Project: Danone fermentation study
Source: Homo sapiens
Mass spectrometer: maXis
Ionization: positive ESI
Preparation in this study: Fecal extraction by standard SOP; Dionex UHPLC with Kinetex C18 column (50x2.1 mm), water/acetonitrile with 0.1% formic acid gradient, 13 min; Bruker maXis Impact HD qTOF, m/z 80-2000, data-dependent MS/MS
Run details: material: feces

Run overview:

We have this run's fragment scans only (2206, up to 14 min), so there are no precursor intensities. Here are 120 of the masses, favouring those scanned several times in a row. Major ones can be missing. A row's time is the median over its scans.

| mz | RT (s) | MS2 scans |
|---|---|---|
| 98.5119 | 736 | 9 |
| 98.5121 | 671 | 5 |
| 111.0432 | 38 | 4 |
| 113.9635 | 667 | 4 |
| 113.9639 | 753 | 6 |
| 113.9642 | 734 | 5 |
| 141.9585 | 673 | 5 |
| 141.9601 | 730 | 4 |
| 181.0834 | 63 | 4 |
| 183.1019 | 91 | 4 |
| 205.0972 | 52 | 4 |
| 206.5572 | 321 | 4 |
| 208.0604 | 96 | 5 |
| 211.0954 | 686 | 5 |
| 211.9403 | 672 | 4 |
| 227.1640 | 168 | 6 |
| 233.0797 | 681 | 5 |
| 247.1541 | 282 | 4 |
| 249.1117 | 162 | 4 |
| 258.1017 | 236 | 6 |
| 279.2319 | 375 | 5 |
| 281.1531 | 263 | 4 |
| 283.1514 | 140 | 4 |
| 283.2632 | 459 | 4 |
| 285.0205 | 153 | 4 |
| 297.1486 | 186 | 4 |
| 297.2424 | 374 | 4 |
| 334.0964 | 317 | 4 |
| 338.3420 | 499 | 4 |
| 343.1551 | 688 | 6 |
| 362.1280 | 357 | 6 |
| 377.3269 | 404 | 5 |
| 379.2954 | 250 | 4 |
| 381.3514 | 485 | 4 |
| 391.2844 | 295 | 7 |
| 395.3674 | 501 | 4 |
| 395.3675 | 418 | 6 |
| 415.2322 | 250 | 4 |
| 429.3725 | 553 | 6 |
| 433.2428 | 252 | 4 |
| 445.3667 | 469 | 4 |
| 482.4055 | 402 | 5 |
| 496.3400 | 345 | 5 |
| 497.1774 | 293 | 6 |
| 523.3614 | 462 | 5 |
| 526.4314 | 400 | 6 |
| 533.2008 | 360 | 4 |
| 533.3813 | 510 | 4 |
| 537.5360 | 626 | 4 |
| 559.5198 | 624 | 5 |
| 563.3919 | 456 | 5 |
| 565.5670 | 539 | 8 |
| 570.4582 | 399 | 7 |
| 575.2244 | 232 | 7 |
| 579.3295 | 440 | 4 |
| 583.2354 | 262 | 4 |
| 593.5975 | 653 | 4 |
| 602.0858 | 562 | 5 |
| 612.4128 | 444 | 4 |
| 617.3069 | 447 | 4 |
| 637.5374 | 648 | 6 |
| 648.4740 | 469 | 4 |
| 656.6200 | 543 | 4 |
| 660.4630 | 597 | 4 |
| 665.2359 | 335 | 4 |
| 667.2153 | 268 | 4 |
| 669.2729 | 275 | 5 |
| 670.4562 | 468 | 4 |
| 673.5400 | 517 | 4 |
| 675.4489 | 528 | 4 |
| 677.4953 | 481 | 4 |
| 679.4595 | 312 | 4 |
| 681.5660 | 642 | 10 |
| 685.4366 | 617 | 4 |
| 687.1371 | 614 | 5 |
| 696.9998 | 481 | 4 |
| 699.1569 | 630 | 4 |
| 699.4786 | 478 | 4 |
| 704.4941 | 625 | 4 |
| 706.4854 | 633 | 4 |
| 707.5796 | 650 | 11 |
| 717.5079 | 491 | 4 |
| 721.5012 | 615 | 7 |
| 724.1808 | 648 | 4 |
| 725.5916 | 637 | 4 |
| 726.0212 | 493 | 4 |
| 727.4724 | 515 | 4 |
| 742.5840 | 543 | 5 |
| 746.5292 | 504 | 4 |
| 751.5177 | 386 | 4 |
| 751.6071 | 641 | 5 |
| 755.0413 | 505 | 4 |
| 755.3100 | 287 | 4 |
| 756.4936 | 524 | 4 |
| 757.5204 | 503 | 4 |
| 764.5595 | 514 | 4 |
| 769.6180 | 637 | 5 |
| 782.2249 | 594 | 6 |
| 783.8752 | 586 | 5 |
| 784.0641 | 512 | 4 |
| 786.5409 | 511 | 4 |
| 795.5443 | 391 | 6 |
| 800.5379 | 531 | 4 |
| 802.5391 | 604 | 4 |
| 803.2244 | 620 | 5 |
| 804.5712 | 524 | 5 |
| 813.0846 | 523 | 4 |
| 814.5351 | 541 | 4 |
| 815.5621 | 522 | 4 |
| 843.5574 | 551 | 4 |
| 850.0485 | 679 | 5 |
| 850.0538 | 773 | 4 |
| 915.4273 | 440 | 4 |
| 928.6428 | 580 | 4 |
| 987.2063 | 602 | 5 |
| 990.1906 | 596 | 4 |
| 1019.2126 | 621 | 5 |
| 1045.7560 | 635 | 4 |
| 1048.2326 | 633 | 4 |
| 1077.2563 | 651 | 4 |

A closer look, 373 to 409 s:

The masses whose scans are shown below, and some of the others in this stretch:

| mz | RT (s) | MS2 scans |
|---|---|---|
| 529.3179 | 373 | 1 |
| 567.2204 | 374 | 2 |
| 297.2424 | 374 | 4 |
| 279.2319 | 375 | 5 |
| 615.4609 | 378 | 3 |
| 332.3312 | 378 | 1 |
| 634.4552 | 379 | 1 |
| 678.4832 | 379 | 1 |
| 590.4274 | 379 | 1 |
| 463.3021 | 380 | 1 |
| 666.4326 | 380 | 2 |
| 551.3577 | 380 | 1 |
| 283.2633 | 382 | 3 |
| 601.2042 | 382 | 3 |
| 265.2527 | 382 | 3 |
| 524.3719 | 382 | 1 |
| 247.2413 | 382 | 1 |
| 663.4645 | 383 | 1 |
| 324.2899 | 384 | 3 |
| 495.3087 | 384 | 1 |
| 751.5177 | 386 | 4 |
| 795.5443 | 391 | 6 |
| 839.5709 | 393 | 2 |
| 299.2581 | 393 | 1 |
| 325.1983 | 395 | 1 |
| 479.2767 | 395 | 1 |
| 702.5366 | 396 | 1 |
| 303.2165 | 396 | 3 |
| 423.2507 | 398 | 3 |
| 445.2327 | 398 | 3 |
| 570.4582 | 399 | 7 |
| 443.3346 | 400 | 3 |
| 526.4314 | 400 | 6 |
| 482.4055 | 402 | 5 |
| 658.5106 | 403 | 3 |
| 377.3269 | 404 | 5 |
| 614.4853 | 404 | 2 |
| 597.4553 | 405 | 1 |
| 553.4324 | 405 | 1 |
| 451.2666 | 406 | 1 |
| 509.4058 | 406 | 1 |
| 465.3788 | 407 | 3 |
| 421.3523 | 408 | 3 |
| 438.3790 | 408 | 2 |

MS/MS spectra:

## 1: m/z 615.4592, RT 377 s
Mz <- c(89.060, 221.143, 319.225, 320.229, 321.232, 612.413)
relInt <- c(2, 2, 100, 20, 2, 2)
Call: The ion is C36H64NaO6+. Estimated probability 0.96. Likely class: Fatty Acyls.

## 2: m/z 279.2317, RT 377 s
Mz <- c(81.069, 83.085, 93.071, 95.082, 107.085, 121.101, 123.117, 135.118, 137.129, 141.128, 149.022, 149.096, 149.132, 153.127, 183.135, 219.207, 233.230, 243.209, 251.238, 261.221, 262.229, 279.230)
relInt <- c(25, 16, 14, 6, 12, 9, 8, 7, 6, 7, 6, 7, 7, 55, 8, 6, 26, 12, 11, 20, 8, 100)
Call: The ion is C18H31O2+. Estimated probability 1.00.
Peaks: 81.069 C6H9+ (loss of C12H22O2); 83.085 C6H11+ (loss of C12H20O2); 107.085 C8H11+ (loss of C10H20O2); 121.101 C9H13+ (loss of C9H18O2); 123.117 C9H15+ (loss of C9H16O2); 141.128 C9H17O+ (loss of C9H14O); 149.096 C10H13O+ (loss of C8H18O); 149.132 C11H17+ (loss of C7H14O2); 153.127 C10H17O+ (loss of C8H14O); 243.209 C18H27+ (loss of 2 H2O); 251.238 C17H31O+ (loss of CO); 261.221 C18H29O+ (loss of H2O); 262.229 C18H30O+•; 279.230 precursor

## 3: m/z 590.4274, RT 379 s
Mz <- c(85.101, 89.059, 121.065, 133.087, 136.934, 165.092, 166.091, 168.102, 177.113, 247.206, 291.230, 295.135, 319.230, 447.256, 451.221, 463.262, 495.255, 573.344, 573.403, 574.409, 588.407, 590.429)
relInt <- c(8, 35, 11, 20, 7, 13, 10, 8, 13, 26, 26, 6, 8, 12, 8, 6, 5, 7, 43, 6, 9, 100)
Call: Likely CCCCCCCCCc1ccc(OCCOCCOCCOCCOCCOCCOCCOCCO)cc1 (C31H56O9, [M+NH4]+). Estimated probability 0.71. Likely class: Phenol ethers.
Ranked candidates for C31H56O9 [M+NH4]+: CCCCCCCCCc1ccc(OCCOCCOCCOCCOCCOCCOCCOCCO)cc1 (0.71); none of these (0.29)
Peaks: 85.101 C6H13+ from *CCCCCC; 121.065 C8H9O+; 165.092 C10H13O2+; 168.102 C9H14NO2+; 247.206 C17H27O+ from *CCOc1ccc(CCCCCCCCC)cc1; 295.135 C19H19O3+; 319.230 C23H29N+•; 573.403 C31H57O9+ (loss of NH3); 590.429 precursor

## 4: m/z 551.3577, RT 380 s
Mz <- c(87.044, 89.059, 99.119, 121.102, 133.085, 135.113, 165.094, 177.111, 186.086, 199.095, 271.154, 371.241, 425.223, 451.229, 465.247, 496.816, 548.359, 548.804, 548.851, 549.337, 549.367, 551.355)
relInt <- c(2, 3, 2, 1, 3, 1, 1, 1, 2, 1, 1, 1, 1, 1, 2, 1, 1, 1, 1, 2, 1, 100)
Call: Best ion formula, uncertain: C29H52NaO8+. This ion alone may not settle the call.

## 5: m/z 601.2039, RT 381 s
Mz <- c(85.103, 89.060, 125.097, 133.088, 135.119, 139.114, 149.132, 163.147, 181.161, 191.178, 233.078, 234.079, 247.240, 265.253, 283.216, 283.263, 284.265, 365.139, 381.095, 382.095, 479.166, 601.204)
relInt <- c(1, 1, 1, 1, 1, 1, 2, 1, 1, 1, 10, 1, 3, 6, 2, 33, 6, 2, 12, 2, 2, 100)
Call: Best ion formula, uncertain: C32H34NaO10+. A better scan would help confirm this.

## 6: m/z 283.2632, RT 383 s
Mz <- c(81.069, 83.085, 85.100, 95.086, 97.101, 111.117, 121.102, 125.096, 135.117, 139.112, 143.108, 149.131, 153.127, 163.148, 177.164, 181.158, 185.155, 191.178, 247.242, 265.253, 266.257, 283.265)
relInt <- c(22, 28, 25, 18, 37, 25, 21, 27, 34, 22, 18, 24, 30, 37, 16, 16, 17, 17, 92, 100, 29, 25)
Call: The ion is C18H35O2+. Estimated probability 1.00.
Peaks: 81.069 C6H9+; 83.085 C6H11+; 85.100 C6H13+ (loss of C12H22O2); 95.086 C7H11+ (loss of C11H24O2); 97.101 C7H13+ (loss of C11H22O2); 111.117 C8H15+ (loss of C10H20O2); 121.102 C9H13+; 125.096 C8H13O+ (loss of C10H22O); 135.117 C10H15+; 139.112 C9H15O+ (loss of C9H20O); 153.127 C10H17O+ (loss of C8H18O); 181.158 C12H21O+ (loss of C6H14O); 247.242 C18H31+ (loss of 2 H2O); 265.253 C18H33O+ (loss of H2O); 283.265 precursor

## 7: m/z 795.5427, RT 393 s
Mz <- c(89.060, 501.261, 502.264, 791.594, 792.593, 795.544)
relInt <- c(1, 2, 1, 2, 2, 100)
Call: Best ion formula, uncertain: C39H80NaO14+. This ion alone may not settle the call.

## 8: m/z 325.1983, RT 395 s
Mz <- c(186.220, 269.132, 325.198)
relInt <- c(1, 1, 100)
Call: The ion is C16H30NaO5+. This ion alone may not settle the call.

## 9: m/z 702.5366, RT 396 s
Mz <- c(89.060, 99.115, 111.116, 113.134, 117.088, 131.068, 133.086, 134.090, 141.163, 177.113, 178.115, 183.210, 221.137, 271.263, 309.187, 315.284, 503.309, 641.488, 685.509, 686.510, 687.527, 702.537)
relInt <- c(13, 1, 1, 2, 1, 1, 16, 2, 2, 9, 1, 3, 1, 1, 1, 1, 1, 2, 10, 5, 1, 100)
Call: Best ion formula, uncertain: C35H76NO12+. A better scan would help confirm this. Estimated probability 0.73.
Ranked candidates for C35H72O12 [M+NH4]+: CCCCCCCCCCCCCOCCOCCOCCOCCOCCOCCOCCOCCOCCOCCOCCO (0.12); none of these (0.88)
Peaks: 89.060 C4H9O2+; 133.086 C6H13O3+; 177.113 C8H17O4+; 271.263 C17H35O2+; 503.309 C22H47O12+ (loss of C13H29N); 685.509 C35H73O12+ (loss of NH3); 702.537 precursor

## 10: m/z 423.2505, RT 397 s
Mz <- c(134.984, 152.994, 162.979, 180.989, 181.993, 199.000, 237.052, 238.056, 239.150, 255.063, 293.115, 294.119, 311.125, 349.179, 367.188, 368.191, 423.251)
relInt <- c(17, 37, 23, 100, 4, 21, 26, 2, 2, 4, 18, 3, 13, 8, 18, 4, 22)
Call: Likely dibutyl 2-dibutoxyphosphorylbutanedioate, CCCCOC(=O)CC(C(=O)OCCCC)P(=O)(OCCCC)OCCCC (C20H39O7P, [M+H]+). Estimated probability 0.76.
Ranked candidates for C20H39O7P [M+H]+: dibutyl 2-dibutoxyphosphorylbutanedioate, CCCCOC(=O)CC(C(=O)OCCCC)P(=O)(OCCCC)OCCCC (0.76); none of these (0.24)
Peaks: 134.984 C3H4O4P+; 152.994 C3H6O5P+; 162.979 C4H4O5P+; 180.989 C4H6O6P+; 199.000 C4H8O7P+; 237.052 C8H14O6P+ (loss of C12H26O); 293.115 C12H22O6P+ (loss of C8H18O); 311.125 C12H24O7P+ (loss of C8H16); 349.179 C16H30O6P+ (loss of C4H10O); 367.188 C16H32O7P+ (loss of C4H8); 423.251 precursor

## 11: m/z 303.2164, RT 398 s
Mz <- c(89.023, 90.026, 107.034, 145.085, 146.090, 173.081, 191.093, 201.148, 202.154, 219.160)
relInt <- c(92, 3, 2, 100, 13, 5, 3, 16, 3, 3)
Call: Likely dibutyl 2-butoxybutanedioate, CCCCOC(=O)CC(OCCCC)C(=O)OCCCC (C16H30O5, [M+H]+). Estimated probability 0.72.
Ranked candidates for C16H30O5 [M+H]+: dibutyl 2-butoxybutanedioate, CCCCOC(=O)CC(OCCCC)C(=O)OCCCC (0.72); bis(2-methylpropyl) 2-(2-methylpropoxy)butanedioate, CC(C)COC(=O)CC(OCC(C)C)C(=O)OCC(C)C (0.03); none of these (0.25)
Peaks: 89.023 C3H5O3+; 145.085 C7H13O3+ (loss of C9H18O2); 173.081 C8H13O4+ (loss of C8H18O); 201.148 C11H21O3+ (loss of C5H10O2)

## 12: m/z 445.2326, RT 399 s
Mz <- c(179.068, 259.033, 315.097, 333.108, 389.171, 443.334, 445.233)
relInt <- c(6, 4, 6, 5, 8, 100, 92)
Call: Comes out with scan 10, and the two masses fit one molecule, C20H39O7P, as [M+H]+ there and [M+Na]+ here. The ion is then C20H39NaO7P+.

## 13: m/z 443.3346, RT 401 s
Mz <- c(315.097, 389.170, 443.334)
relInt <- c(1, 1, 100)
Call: The ion is C23H48NaO6+. This ion alone may not settle the call.

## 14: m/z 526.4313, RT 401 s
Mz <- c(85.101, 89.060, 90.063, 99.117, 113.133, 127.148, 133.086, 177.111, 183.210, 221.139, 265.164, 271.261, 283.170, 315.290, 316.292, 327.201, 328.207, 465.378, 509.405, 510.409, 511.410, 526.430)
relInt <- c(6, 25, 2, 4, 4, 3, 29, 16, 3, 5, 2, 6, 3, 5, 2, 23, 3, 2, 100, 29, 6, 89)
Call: Likely formula C27H56O8 ([M+NH4]+, ion C27H60NO8+). Estimated probability 0.92. Likely class: Organooxygen compounds.
Ranked candidates for C27H56O8 [M+NH4]+: CCCCCCCCCCCCCOCCOCCOCCOCCOCCOCCOCCO (0.23); CC(C)CCCCCCCCCCOCCOCCOCCOCCOCCOCCOCCO (0.16); none of these (0.61)
Peaks: 85.101 C6H13+; 99.117 C7H15+; 327.201 C14H31O8+ (loss of C13H29N); 509.405 C27H57O8+ (loss of NH3); 526.430 precursor

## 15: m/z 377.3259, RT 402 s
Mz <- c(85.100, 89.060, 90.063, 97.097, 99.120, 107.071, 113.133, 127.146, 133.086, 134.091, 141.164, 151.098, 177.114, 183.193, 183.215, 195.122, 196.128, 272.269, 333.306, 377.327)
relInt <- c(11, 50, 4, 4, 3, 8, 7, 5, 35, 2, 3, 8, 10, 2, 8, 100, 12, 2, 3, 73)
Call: Best ion formula, uncertain: C21H45O5+. This ion alone may not settle the call. Estimated probability 0.83.
Peaks: 107.071 C4H11O3+; 113.133 C8H17+; 195.122 C8H19O5+ (loss of C13H26); 377.327 precursor

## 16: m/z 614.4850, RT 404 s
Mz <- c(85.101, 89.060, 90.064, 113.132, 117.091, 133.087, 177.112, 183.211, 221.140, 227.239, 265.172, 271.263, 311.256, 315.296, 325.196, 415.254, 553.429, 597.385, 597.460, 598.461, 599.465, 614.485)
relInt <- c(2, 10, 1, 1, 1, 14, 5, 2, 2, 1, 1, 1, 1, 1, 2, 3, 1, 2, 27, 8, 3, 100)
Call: [M+NH4]+ of C31H64O10; a weak lead is CCCCCCCCCCCCCOCCOCCOCCOCCOCCOCCOCCOCCOCCO or something close to it. Estimated probability 0.51. Likely class: Organooxygen compounds.
Ranked candidates for C31H64O10 [M+NH4]+: CCCCCCCCCCCCCOCCOCCOCCOCCOCCOCCOCCOCCOCCO (0.37); CC(C)CCCCCCCCCCOCCOCCOCCOCCOCCOCCOCCOCCOCCO (0.06); CCCCCCCCCCC(C)COCCOCCOCCOCCOCCOCCOCCOCCOCCO (0.04); none of these (0.53)
Peaks: 85.101 C6H13+; 89.060 C4H9O2+; 113.132 C8H17+; 117.091 C6H13O2+; 133.087 C6H13O3+; 177.112 C8H17O4+; 183.211 C13H27+; 271.263 C17H35O2+; 415.254 C18H39O10+ (loss of C13H29N); 597.460 C31H65O10+ (loss of NH3); 614.485 precursor

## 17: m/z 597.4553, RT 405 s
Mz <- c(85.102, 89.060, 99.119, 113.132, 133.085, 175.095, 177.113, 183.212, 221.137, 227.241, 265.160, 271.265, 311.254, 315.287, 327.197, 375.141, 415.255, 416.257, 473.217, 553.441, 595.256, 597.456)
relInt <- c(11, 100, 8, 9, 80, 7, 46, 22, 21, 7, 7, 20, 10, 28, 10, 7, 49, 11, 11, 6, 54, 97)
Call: Likely formula C31H64O10 ([M+H]+, ion C31H65O10+). Estimated probability 0.81. Likely class: Organooxygen compounds.
Ranked candidates for C31H64O10 [M+H]+: CCCCCCCCCCCCCOCCOCCOCCOCCOCCOCCOCCOCCOCCO (0.35); CCCCCCCCCCC(C)COCCOCCOCCOCCOCCOCCOCCOCCOCCO (0.04); CC(C)CCCCCCCCCCOCCOCCOCCOCCOCCOCCOCCOCCOCCO (0.04); CCCCCCCC(CCCCC)OCCOCCOCCOCCOCCOCCOCCOCCOCCO (0.03); none of these (0.54)
Peaks: 85.102 C6H13+; 89.060 C4H9O2+; 113.132 C8H17+; 133.085 C6H13O3+; 221.137 C10H21O5+; 265.160 C19H21O+; 415.255 C18H39O10+ (loss of C13H26); 597.456 precursor

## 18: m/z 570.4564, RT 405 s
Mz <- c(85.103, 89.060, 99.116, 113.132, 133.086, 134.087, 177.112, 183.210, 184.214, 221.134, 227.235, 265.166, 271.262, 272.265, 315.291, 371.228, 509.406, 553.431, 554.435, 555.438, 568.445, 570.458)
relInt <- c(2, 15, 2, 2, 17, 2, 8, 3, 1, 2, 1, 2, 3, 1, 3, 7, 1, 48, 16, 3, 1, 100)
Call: Likely formula C29H60O9 ([M+NH4]+, ion C29H64NO9+). Estimated probability 0.97. Likely class: Organooxygen compounds.
Ranked candidates for C29H60O9 [M+NH4]+: CCCCCCCCCCCCCOCCOCCOCCOCCOCCOCCOCCOCCO (0.33); CC(C)CCCCCCCCCCOCCOCCOCCOCCOCCOCCOCCOCCO (0.07); none of these (0.60)
Peaks: 89.060 C4H9O2+; 113.132 C8H17+; 133.086 C6H13O3+; 177.112 C8H17O4+; 183.210 C13H27+; 271.262 C17H35O2+; 371.228 C16H35O9+ (loss of C13H29N); 553.431 C29H61O9+ (loss of NH3); 570.458 precursor

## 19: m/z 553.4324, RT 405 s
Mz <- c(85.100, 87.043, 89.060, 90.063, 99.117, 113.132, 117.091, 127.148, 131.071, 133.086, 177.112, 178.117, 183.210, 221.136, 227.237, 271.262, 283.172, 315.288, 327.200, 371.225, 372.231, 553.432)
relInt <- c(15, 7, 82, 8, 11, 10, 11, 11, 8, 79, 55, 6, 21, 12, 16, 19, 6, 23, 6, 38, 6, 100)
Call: Likely formula C29H60O9 ([M+H]+, ion C29H61O9+). Estimated probability 0.97. Likely class: Organooxygen compounds.
Ranked candidates for C29H60O9 [M+H]+: CCCCCCCCCCCCCOCCOCCOCCOCCOCCOCCOCCOCCO (0.36); CC(C)CCCCCCCCCCOCCOCCOCCOCCOCCOCCOCCOCCO (0.05); none of these (0.59)
Peaks: 89.060 C4H9O2+; 99.117 C7H15+; 113.132 C8H17+; 117.091 C6H13O2+; 127.148 C9H19+; 133.086 C6H13O3+; 177.112 C8H17O4+; 183.210 C13H27+; 227.237 C15H31O+; 271.262 C17H35O2+; 315.288 C19H39O3+; 327.200 C14H31O8+; 371.225 C16H35O9+ (loss of C13H26); 553.432 precursor

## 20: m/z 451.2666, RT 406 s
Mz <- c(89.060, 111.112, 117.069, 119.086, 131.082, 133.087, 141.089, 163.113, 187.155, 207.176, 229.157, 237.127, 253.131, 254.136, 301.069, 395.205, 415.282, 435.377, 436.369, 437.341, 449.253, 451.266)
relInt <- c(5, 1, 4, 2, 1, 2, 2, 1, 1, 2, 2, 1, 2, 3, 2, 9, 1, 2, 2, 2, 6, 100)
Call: Losses from the precursor: C4H8 to 395.205. Fragments with one fitting formula: 119.086 C9H11+, 117.069 C9H9+, 89.060 C4H9O2+. Often a marker: 89.060 (polyethylene glycol unit); isomers are possible.

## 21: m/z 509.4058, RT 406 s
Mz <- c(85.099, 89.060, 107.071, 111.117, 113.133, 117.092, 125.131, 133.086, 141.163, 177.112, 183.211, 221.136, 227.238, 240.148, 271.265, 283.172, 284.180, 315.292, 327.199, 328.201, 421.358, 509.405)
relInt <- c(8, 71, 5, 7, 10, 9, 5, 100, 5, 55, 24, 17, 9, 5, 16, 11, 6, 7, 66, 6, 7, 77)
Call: Likely formula C27H56O8 ([M+H]+, ion C27H57O8+). Estimated probability 0.88.
Ranked candidates for C27H56O8 [M+H]+: CCCCCCCCCCCCCOCCOCCOCCOCCOCCOCCOCCO (0.27); CC(C)CCCCCCCCCCOCCOCCOCCOCCOCCOCCOCCO (0.11); none of these (0.62)
Peaks: 107.071 C4H11O3+; 111.117 C8H15+; 113.133 C8H17+; 117.092 C6H13O2+; 183.211 C13H27+; 271.265 C17H35O2+; 509.405 precursor

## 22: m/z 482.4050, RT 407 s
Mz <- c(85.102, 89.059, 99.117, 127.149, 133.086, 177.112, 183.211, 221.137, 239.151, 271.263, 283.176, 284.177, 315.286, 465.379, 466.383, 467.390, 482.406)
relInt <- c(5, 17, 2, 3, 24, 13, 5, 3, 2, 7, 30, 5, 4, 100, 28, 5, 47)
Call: Likely formula C25H52O7 ([M+NH4]+, ion C25H56NO7+). Estimated probability 0.90. Likely class: Organooxygen compounds.
Ranked candidates for C25H52O7 [M+NH4]+: CCCCCCCCCCCCCOCCOCCOCCOCCOCCOCCO (0.33); CC(C)CCCCCCCCCCOCCOCCOCCOCCOCCOCCO (0.15); none of these (0.52)
Peaks: 85.102 C6H13+; 183.211 C13H27+; 283.176 C12H27O7+ (loss of C13H29N); 465.379 C25H53O7+ (loss of NH3); 482.406 precursor

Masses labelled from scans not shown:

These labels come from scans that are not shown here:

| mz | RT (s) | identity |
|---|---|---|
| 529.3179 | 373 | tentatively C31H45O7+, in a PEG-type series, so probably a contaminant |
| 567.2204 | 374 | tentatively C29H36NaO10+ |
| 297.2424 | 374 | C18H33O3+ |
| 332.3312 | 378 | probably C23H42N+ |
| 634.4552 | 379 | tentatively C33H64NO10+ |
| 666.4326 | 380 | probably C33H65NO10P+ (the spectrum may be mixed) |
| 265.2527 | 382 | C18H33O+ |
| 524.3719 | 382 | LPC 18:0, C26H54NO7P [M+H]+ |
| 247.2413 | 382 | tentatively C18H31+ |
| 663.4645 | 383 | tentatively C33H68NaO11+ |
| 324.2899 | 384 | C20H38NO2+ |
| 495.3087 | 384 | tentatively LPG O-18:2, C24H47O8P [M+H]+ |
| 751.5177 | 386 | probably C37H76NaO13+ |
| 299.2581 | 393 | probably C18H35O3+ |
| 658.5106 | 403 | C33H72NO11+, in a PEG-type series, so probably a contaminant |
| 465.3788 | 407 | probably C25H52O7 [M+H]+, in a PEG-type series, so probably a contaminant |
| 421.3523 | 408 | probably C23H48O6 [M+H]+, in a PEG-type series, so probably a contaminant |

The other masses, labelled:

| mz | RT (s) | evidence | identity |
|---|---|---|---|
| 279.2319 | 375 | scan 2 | C18H31O2+ |
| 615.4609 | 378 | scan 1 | C36H64NaO6+ |
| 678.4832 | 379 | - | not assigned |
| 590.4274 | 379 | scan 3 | likely CCCCCCCCCc1ccc(OCCOCCOCCOCCOCCOCCOCCOCCO)cc1, C31H56O9 [M+NH4]+, usually a lab contaminant |
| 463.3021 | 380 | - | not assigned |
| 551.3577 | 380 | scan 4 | tentatively C29H52NaO8+ |
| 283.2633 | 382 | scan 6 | C18H35O2+ |
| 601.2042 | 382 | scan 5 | tentatively C32H34NaO10+ |
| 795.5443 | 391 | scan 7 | tentatively C39H80NaO14+ |
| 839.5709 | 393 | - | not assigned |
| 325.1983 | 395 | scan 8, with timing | probably [M+Na]+ of the molecule that gives 303.2165 (likely dibutyl 2-butoxybutanedioate), usually a lab contaminant |
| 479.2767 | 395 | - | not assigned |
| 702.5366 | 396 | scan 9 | tentatively C35H76NO12+, in a PEG-type series, so probably a contaminant |
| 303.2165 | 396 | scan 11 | likely dibutyl 2-butoxybutanedioate, C16H30O5 [M+H]+, usually a lab contaminant |
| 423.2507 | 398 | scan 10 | likely dibutyl 2-dibutoxyphosphorylbutanedioate, C20H39O7P [M+H]+, usually a lab contaminant |
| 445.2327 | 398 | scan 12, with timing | probably [M+Na]+ of the molecule that gives 423.2507 (likely dibutyl 2-dibutoxyphosphorylbutanedioate), usually a lab contaminant |
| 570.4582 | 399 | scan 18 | probably C29H60O9 [M+NH4]+, in a PEG-type series, so probably a contaminant |
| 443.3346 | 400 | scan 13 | probably C23H48NaO6+ |
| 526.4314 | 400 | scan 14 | probably C27H56O8 [M+NH4]+, in a PEG-type series, so probably a contaminant |
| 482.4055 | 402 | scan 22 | probably C25H52O7 [M+NH4]+, in a PEG-type series, so probably a contaminant |
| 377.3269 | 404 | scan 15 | tentatively C21H45O5+, in a PEG-type series, so probably a contaminant |
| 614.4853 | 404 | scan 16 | tentatively CCCCCCCCCCCCCOCCOCCOCCOCCOCCOCCOCCOCCOCCO or an isomer, C31H64O10 [M+NH4]+, usually a lab contaminant |
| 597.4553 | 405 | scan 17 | probably C31H64O10 [M+H]+ |
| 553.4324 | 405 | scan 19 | probably C29H60O9 [M+H]+, in a PEG-type series, so probably a contaminant |
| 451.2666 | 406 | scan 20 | not assigned |
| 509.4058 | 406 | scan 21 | probably C27H56O8 [M+H]+, in a PEG-type series, so probably a contaminant |
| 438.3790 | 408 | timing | probably [M+NH4]+ of the molecule that gives 421.3523 (C23H48O6), in a PEG-type series, so probably a contaminant |

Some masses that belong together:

- At 396 s, 2 masses probably come from one molecule, likely dibutyl 2-butoxybutanedioate (C16H30O5), usually a lab contaminant: 303.2165 [M+H]+ and 325.1983 [M+Na]+.
- At 398 s, 2 masses probably come from one molecule, likely dibutyl 2-dibutoxyphosphorylbutanedioate (C20H39O7P), usually a lab contaminant: 423.2507 [M+H]+ and 445.2327 [M+Na]+.
- At 408 s, 2 masses probably come from one molecule, C23H48O6, in a PEG-type series, so probably a contaminant: 421.3523 [M+H]+ and 438.3790 [M+NH4]+.